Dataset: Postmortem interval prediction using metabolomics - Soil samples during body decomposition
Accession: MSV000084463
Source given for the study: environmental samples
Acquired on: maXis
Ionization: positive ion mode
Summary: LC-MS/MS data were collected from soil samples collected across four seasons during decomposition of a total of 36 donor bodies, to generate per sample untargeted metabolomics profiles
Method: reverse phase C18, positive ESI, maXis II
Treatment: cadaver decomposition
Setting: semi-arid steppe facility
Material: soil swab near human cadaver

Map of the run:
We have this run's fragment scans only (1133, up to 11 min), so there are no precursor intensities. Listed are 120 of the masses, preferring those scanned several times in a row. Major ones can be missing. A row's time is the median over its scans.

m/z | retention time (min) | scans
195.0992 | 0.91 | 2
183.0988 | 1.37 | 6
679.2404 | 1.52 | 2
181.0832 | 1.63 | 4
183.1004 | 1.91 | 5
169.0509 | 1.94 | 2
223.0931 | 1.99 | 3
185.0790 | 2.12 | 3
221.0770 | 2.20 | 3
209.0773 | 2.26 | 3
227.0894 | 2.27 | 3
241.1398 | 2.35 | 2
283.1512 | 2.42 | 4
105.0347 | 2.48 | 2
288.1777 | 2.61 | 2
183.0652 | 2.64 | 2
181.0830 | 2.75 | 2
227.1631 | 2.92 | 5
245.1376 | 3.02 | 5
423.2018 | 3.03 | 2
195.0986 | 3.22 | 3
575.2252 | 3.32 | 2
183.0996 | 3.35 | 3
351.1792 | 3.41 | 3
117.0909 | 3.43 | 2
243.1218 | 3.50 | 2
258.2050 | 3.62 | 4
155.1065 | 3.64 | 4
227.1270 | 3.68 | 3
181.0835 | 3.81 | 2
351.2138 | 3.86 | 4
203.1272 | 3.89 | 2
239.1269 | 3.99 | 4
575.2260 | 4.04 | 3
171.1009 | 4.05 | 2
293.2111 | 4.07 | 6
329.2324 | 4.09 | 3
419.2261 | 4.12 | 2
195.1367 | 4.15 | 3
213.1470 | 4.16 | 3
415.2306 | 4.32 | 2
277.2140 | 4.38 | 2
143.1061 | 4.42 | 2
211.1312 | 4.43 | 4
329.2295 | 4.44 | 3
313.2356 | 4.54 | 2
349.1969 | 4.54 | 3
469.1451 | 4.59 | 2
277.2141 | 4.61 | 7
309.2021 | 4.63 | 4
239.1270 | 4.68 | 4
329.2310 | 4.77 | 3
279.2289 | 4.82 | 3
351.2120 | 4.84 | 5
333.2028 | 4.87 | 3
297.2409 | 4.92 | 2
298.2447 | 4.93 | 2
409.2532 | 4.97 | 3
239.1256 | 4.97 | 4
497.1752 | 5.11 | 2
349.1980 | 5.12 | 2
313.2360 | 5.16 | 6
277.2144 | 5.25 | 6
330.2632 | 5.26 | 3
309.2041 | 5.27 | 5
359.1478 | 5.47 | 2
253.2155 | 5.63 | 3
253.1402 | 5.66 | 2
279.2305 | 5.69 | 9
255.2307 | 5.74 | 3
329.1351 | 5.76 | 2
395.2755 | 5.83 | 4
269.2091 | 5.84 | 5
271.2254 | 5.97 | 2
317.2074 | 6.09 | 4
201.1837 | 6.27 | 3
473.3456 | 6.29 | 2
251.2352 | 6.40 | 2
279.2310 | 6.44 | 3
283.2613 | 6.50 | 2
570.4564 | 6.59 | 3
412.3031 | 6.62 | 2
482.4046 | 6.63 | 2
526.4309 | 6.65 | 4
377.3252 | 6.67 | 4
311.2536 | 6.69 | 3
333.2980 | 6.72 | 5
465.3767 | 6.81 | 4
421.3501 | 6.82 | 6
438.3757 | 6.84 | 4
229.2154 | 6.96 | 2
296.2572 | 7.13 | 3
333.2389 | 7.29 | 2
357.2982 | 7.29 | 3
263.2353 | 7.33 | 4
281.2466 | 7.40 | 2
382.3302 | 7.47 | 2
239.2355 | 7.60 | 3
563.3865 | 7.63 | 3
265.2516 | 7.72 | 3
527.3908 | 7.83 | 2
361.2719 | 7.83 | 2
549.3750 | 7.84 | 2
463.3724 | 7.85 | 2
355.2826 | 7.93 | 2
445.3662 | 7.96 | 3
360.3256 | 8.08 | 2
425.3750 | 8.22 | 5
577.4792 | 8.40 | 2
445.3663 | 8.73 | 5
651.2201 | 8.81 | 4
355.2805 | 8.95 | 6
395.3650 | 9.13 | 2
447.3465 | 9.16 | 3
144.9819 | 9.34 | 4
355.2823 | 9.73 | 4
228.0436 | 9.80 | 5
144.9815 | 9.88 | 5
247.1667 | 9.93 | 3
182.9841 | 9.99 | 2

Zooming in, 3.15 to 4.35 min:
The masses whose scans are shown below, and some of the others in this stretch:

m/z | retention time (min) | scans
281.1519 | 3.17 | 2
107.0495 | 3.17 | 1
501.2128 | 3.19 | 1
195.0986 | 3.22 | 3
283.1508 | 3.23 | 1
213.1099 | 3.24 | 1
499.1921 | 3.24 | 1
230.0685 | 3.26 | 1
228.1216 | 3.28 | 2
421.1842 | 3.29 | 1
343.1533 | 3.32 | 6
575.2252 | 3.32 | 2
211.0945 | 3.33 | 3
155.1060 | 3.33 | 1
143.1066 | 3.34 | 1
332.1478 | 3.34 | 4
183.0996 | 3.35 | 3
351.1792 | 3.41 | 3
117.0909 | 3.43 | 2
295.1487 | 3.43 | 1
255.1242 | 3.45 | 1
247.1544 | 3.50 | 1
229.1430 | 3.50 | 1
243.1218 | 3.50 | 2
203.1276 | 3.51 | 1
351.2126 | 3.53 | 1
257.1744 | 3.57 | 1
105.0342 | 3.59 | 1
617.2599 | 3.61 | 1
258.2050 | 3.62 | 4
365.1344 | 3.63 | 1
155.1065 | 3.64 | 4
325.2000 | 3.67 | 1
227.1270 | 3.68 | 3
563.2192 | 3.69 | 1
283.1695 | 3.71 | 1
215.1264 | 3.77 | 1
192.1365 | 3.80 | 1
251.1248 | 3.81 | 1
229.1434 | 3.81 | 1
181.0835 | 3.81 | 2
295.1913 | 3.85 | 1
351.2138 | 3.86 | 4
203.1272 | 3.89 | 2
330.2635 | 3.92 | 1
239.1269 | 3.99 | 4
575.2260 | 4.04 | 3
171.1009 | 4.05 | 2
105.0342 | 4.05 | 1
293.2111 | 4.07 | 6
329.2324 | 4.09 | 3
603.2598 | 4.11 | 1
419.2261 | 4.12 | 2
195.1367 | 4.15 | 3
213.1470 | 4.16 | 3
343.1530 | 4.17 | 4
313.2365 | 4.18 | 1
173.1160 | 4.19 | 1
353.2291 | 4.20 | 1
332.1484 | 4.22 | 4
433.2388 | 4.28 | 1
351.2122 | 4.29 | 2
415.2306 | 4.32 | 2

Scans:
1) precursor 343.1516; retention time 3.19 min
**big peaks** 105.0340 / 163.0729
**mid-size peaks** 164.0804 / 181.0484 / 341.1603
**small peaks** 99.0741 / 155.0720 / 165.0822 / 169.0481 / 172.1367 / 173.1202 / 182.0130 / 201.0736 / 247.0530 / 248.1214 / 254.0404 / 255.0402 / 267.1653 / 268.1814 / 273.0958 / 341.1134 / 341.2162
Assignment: Ion formula probably C20H23O5+. Some main peaks are unassigned, so the spectrum may be mixed.

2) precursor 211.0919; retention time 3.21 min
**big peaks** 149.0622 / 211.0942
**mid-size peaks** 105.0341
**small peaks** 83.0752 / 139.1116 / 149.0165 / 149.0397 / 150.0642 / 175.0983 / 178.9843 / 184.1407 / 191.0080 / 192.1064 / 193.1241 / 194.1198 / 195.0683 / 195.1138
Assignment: Ion formula probably C9H16NaO4+. Another ion of the same compound would help confirm this.

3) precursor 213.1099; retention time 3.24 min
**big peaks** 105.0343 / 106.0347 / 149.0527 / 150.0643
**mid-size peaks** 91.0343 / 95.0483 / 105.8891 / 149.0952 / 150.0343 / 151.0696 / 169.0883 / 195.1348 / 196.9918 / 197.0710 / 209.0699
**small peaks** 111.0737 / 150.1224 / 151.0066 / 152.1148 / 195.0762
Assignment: Precursor loses CH2O2 + H2O to 149.0952. By mass alone: 150.1224 C5H16N3O2+.

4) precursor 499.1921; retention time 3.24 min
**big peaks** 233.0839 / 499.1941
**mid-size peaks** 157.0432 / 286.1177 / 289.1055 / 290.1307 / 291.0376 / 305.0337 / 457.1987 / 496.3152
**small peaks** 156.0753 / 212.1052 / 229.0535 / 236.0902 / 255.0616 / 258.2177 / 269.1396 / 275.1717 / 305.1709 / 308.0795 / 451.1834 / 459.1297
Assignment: Ion formula probably C25H32NaO9+. Another ion of the same compound would help confirm this.

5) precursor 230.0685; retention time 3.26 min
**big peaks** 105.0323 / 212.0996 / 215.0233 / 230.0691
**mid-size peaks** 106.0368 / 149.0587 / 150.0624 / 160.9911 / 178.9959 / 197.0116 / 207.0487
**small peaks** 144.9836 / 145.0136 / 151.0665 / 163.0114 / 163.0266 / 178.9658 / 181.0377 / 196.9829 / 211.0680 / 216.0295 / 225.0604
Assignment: Unknown.

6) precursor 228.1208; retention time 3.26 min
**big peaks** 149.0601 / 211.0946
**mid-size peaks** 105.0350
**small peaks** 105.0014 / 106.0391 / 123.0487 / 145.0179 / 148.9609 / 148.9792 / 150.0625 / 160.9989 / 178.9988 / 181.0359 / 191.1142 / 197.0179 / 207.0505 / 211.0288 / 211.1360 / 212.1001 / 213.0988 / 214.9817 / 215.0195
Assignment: Likely 2-(2-Hydroxyethoxy)ethyl benzoate, O=C(OCCOCCO)c1ccccc1 (C11H14O4, [M+NH4]+). A better scan would help confirm this. Confidence 0.70.
Ranked candidates for C11H14O4 [M+NH4]+:
  2-(2-Hydroxyethoxy)ethyl benzoate, O=C(OCCOCCO)c1ccccc1: 0.70
  none of these: 0.30
Annotated peaks:
  m/z 105.0350 C7H5O+ benzoyl
  m/z 149.0601 C9H9O2+
  m/z 211.0946 C11H15O4+ (NH3 lost)

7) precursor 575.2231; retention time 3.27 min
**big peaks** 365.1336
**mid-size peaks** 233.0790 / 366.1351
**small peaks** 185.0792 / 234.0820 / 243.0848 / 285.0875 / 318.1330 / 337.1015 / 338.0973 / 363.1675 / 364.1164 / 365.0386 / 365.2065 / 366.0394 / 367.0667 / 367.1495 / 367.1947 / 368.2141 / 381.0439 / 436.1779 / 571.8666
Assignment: C31H36NaO9+; most likely C31H36O9 as [M+Na]+. No structure assigned. A better scan would help confirm this. Confidence 0.74.
Annotated peaks:
  m/z 365.1336 C20H22NaO5+

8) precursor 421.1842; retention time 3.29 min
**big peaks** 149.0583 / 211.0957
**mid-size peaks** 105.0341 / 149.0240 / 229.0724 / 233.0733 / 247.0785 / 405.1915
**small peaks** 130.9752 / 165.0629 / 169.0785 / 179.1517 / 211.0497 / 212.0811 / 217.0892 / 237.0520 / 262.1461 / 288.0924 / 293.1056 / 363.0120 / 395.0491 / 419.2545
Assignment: Appears at about the same time as scan 6, and the two masses fit one molecule, C11H14O4, as [M+NH4]+ there and [2M+H]+ here. Likely 2-(2-Hydroxyethoxy)ethyl benzoate, O=C(OCCOCCO)c1ccccc1 (C11H14O4, [2M+H]+). Another ion of the same compound would help confirm this. Confidence 0.70.
Annotated peaks:
  m/z 105.0341 C7H5O+ benzoyl
  m/z 149.0240 C8H5O3+
  m/z 149.0583 C9H9O2+
  m/z 211.0957 C11H15O4+
  m/z 229.0724 C10H13O6+
  m/z 247.0785 C10H15O7+

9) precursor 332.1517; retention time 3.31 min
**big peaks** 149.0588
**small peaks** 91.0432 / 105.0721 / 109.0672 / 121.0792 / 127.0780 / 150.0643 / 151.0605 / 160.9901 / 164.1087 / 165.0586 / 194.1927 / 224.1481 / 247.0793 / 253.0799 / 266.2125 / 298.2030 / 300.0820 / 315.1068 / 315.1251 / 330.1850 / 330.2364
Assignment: Ion formula probably C18H22NO5+. A better scan would help confirm this. Confidence 0.84.
Ranked candidates for C18H18O5 [M+NH4]+:
  Diethylene glycol dibenzoate, O=C(OCCOCCOC(=O)c1ccccc1)c1ccccc1: 0.29
  none of these: 0.71
Annotated peaks:
  m/z 149.0588 C9H9O2+
  m/z 164.1087 C10H14NO+
  m/z 315.1251 C18H19O5+ (NH3 lost)

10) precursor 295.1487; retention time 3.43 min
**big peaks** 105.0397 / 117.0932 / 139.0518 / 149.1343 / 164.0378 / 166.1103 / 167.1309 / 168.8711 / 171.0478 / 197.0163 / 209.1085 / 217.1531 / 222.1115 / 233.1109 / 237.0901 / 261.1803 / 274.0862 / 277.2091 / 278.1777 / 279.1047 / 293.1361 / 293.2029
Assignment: By mass alone: 149.1343 C11H17+.

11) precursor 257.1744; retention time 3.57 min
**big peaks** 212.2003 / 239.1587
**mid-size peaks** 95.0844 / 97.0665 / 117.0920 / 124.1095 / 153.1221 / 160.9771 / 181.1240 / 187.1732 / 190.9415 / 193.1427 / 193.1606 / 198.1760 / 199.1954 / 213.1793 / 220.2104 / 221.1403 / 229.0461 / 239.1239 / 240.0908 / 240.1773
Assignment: Precursor loses CH2O2 + H2O to 193.1606. By mass alone: 97.0665 C6H9O+.

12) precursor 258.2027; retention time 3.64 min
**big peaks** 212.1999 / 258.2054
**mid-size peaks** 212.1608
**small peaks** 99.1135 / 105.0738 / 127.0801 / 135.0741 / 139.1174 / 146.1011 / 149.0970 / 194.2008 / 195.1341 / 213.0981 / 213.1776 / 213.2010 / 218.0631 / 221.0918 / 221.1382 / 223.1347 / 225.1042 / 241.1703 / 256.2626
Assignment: Ion formula probably C14H28NO3+. A better scan would help confirm this. Confidence 0.70.
Annotated peaks:
  m/z 212.1999 C13H26NO+ (CH2O2 lost)
  m/z 258.2054 precursor

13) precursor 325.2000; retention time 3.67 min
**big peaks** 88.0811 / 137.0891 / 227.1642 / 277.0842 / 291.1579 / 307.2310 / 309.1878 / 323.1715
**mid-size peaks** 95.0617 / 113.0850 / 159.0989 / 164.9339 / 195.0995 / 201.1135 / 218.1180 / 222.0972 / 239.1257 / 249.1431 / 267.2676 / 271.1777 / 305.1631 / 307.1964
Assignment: By mass alone: 95.0617 C5H7N2+.

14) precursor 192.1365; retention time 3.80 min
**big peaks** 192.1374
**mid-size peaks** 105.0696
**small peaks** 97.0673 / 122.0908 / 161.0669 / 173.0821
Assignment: Composition C12H18NO+; not identified further. A better scan would help confirm this.

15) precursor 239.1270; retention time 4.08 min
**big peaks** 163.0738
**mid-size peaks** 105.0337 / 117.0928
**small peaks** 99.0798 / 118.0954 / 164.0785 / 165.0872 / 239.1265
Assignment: C13H19O4+; most likely C13H18O4 as [M+H]+. No structure assigned. Confidence 0.99.
Annotated peaks:
  m/z 105.0337 C7H5O+
  m/z 117.0928 C6H13O2+
  m/z 163.0738 C10H11O2+ (C3H8O2 lost)
  m/z 239.1265 precursor

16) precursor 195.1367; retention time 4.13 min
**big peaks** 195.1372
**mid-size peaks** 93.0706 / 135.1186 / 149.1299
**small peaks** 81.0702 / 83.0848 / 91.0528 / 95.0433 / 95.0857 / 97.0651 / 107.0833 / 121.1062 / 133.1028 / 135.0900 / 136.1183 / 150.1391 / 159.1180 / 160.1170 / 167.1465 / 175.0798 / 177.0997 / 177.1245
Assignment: Composition C12H19O2+; not identified further. Confidence 0.99.
Ranked candidates for C12H18O2 [M+H]+:
  11-oxatricyclo[4.4.3.01,6]tridecan-12-one, O=C1CC23CCCCC2(CCCC3)O1: 0.09
  Cnidilide, CCCCC1OC(=O)C2C=CCCC12: 0.07
  11-oxadispiro[4.0.46.35]tridecan-12-one, O=C1CC2(CCCC2)C2(CCCC2)O1: 0.04
  none of these: 0.80
Annotated peaks:
  m/z 81.0702 C6H9+
  m/z 83.0848 C6H11+
  m/z 91.0528 C7H7+
  m/z 93.0706 C7H9+
  m/z 95.0857 C7H11+
  m/z 97.0651 C6H9O+ (C6H10O lost)
  m/z 133.1028 C10H13+ (C2H6O2 lost)
  m/z 135.1186 C10H15+ (C2H4O2 lost)
  m/z 159.1180 C12H15+ (2 H2O lost)
  m/z 195.1372 precursor

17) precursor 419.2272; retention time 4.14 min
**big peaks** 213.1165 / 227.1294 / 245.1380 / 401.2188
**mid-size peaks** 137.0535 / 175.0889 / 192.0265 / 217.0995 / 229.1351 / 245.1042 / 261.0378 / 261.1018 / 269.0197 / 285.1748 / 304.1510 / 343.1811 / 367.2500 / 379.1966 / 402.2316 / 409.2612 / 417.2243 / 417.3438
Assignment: Ion formula probably C20H35O9+. A better scan would help confirm this.

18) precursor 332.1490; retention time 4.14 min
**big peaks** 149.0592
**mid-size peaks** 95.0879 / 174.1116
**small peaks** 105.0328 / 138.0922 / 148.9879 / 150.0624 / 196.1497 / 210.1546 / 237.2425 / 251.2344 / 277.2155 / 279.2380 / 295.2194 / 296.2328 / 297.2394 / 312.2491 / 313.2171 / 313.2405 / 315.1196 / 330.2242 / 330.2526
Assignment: Ion formula probably C18H22NO5+. Confidence 0.78.
Ranked candidates for C18H18O5 [M+NH4]+:
  Diethylene glycol dibenzoate, O=C(OCCOCCOC(=O)c1ccccc1)c1ccccc1: 0.14
  none of these: 0.86
Annotated peaks:
  m/z 105.0328 C7H5O+
  m/z 138.0922 C8H12NO+
  m/z 149.0592 C9H9O2+
  m/z 174.1116 C8H16NO3+
  m/z 315.1196 C18H19O5+ (NH3 lost)

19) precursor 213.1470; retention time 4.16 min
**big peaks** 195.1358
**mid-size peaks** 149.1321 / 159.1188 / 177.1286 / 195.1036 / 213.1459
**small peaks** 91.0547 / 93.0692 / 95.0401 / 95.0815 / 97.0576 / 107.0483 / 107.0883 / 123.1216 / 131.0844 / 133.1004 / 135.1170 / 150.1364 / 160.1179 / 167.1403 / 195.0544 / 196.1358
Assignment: C12H21O3+; most likely C12H20O3 as [M+H]+. No structure assigned. Confidence 0.80.
Ranked candidates:
  Dodecanedioic acid, O=C(O)CCCCCCCCCCC(=O)O as [M+H-H2O]+: 0.17
  oxacyclotridecane-2,9-dione, O=C1CCCCCCC(=O)OCCCC1 as [M+H]+: 0.05
  none of these: 0.78
Annotated peaks:
  m/z 91.0547 C7H7+
  m/z 93.0692 C7H9+
  m/z 107.0483 C7H7O+
  m/z 131.0844 C10H11+
  m/z 133.1004 C10H13+
  m/z 135.1170 C10H15+ (C2H6O3 lost)
  m/z 149.1321 C11H17+ (CH2O2 + H2O lost)
  m/z 177.1286 C12H17O+ (2 H2O lost)
  m/z 195.1358 C12H19O2+ (H2O lost)
  m/z 213.1459 precursor

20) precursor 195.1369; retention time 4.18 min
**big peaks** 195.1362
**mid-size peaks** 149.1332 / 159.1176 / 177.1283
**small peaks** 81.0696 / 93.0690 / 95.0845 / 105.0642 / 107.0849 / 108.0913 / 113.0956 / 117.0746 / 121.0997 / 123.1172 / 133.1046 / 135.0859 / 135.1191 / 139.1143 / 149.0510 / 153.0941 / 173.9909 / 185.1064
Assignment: Appears at about the same time as scan 19, and the two masses fit one molecule, C12H20O3, as [M+H]+ there and [M+H-H2O]+ here. So this ion is probably C12H19O2+.
Annotated peaks:
  m/z 81.0696 C6H9+
  m/z 93.0690 C7H9+
  m/z 95.0845 C7H11+
  m/z 107.0849 C8H11+ (C4H8O2 lost)
  m/z 113.0956 C7H13O+ (C5H6O lost)
  m/z 121.0997 C9H13+ (C3H6O2 lost)
  m/z 123.1172 C9H15+ (C3H4O2 lost)
  m/z 149.1332 C11H17+ (CH2O2 lost)
  m/z 159.1176 C12H15+ (2 H2O lost)
  m/z 177.1283 C12H17O+ (H2O lost)
  m/z 195.1362 precursor

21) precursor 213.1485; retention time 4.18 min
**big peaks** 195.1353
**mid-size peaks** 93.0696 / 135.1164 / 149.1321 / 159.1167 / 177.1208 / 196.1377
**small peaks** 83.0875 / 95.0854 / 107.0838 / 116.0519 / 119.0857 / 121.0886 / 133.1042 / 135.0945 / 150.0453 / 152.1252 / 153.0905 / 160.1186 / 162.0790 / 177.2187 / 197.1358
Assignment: C12H21O3+; most likely C12H20O3 as [M+H]+. No structure assigned.

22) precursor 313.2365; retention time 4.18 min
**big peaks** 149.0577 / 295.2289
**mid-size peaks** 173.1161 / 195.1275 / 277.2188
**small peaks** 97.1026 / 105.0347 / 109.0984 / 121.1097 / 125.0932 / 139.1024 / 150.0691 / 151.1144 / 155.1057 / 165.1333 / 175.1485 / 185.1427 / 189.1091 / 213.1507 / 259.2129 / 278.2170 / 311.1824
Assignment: Ion formula probably C18H33O4+. Confidence 0.57.
Annotated peaks:
  m/z 97.1026 C7H13+
  m/z 105.0347 C7H5O+
  m/z 149.0577 C9H9O2+
  m/z 155.1057 C9H15O2+
  m/z 173.1161 C9H17O3+
  m/z 213.1507 C12H21O3+
  m/z 277.2188 C18H29O2+ (2 H2O lost)
  m/z 295.2289 C18H31O3+ (H2O lost)

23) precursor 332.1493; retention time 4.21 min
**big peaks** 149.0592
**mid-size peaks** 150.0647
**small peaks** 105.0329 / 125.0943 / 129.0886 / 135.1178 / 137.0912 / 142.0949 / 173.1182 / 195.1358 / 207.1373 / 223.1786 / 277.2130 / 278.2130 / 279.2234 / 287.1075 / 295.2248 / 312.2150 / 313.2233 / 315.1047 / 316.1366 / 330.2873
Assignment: Ion formula probably C18H22NO5+. Confidence 0.56.
Annotated peaks:
  m/z 105.0329 C7H5O+
  m/z 135.1178 C10H15+
  m/z 149.0592 C9H9O2+
  m/z 173.1182 C9H17O3+
  m/z 207.1373 C13H19O2+

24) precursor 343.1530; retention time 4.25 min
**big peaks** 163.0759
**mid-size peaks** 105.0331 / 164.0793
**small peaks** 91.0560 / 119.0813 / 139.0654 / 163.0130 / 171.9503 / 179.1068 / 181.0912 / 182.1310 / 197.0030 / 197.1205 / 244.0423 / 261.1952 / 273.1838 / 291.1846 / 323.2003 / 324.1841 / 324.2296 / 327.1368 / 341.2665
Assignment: [M+H]+ of C20H22O5; best candidate, uncertain: Di(propylene glycol) dibenzoate, CC(COCC(C)OC(=O)c1ccccc1)OC(=O)c1ccccc1. Confidence 0.54.
Ranked candidates for C20H22O5 [M+H]+:
  Di(propylene glycol) dibenzoate, CC(COCC(C)OC(=O)c1ccccc1)OC(=O)c1ccccc1: 0.54
  2-(2-benzoyloxypropoxy)propyl benzoate, CC(COC(=O)c1ccccc1)OCC(C)OC(=O)c1ccccc1: 0.07
  3-(3-benzoyloxypropoxy)propyl benzoate, O=C(OCCCOCCCOC(=O)c1ccccc1)c1ccccc1: 0.06
  none of these: 0.33
Annotated peaks:
  m/z 91.0560 C7H7+
  m/z 105.0331 C7H5O+
  m/z 163.0759 C10H11O2+
  m/z 179.1068 C11H15O2+

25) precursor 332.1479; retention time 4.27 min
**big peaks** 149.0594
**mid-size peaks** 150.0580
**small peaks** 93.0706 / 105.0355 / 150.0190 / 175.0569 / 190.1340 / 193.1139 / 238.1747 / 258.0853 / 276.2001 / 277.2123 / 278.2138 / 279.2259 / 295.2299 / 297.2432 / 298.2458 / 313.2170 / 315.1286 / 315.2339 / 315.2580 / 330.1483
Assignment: Ion formula probably C18H22NO5+. Confidence 0.55.
Annotated peaks:
  m/z 93.0706 C7H9+
  m/z 149.0594 C9H9O2+
  m/z 150.0190 C7H4NO3+

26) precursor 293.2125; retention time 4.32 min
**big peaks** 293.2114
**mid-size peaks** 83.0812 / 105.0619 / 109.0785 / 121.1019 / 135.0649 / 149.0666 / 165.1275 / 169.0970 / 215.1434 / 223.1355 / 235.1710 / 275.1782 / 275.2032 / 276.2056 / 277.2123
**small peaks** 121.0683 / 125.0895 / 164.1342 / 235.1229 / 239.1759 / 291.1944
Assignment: Composition C18H29O3+; not identified further. A better scan would help confirm this. Some main peaks are unassigned, so the spectrum may be mixed.

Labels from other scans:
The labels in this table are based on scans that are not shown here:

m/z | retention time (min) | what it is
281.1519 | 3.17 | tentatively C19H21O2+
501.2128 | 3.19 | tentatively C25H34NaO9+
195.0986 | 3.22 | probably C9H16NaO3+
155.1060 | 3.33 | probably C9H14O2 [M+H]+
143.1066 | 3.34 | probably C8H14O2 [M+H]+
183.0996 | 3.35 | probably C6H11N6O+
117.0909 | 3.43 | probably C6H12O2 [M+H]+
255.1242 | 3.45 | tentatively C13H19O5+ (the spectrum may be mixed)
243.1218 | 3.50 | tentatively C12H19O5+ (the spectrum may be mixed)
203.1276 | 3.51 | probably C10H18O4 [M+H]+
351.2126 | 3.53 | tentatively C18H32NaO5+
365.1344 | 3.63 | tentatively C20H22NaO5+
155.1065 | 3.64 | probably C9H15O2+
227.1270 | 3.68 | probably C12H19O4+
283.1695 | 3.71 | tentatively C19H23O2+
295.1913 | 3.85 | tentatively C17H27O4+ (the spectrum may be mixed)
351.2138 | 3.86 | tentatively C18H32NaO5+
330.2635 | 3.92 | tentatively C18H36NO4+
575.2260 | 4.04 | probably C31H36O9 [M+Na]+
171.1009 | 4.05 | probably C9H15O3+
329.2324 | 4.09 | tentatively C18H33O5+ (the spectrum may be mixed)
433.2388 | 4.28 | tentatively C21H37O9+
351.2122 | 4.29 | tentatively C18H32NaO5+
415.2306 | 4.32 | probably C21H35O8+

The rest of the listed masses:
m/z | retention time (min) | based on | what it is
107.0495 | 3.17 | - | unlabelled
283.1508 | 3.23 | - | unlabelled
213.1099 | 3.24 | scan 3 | unlabelled
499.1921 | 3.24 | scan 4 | tentatively C25H32NaO9+
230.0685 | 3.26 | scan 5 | unlabelled
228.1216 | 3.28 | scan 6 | likely 2-(2-Hydroxyethoxy)ethyl benzoate, C11H14O4 [M+NH4]+, usually a lab contaminant
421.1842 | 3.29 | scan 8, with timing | probably [2M+H]+ of the molecule that gives 228.1216 (likely 2-(2-Hydroxyethoxy)ethyl benzoate), usually a lab contaminant
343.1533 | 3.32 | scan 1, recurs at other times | tentatively C20H23O5+ (the spectrum may be mixed) (perhaps background, or a peak's tail)
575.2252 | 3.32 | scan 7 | probably C31H36O9 [M+Na]+
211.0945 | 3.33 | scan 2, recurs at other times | tentatively C9H16NaO4+ (perhaps background, or a peak's tail)
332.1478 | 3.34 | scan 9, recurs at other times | tentatively C18H22NO5+ (perhaps background, or a peak's tail)
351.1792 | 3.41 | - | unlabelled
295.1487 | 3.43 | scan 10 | unlabelled
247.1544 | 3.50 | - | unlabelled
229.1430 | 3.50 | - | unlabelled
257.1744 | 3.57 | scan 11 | unlabelled
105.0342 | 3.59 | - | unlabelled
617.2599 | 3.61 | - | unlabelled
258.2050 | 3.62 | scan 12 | tentatively C14H28NO3+
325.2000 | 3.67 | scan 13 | unlabelled
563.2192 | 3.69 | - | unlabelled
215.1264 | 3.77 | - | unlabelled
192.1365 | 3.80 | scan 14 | probably C12H18NO+
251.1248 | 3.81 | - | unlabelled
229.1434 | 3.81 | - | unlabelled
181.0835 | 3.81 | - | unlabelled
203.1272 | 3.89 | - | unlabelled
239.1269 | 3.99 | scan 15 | probably C13H18O4 [M+H]+
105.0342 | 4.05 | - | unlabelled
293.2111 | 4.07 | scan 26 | probably C18H29O3+ (the spectrum may be mixed)
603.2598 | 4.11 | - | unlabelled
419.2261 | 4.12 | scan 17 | tentatively C20H35O9+
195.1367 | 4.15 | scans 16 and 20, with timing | probably [M+H-H2O]+ of the molecule that gives 213.1470 (C12H20O3)
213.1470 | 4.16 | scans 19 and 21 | probably C12H20O3 [M+H]+
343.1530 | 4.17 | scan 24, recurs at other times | tentatively Di(propylene glycol) dibenzoate, C20H22O5 [M+H]+, usually a lab contaminant (perhaps background, or a peak's tail)
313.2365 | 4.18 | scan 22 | tentatively C18H33O4+
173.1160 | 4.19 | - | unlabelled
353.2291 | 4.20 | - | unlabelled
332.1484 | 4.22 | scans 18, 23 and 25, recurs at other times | tentatively C18H22NO5+ (perhaps background, or a peak's tail)

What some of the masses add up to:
- At 3.28 min, 2 masses probably come from one molecule, likely 2-(2-Hydroxyethoxy)ethyl benzoate (C11H14O4), usually a lab contaminant: 228.1216 [M+NH4]+ and 421.1842 [2M+H]+.
- At 4.16 min, 2 masses probably come from one molecule, C12H20O3: 213.1470 [M+H]+ and 195.1367 [M+H-H2O]+.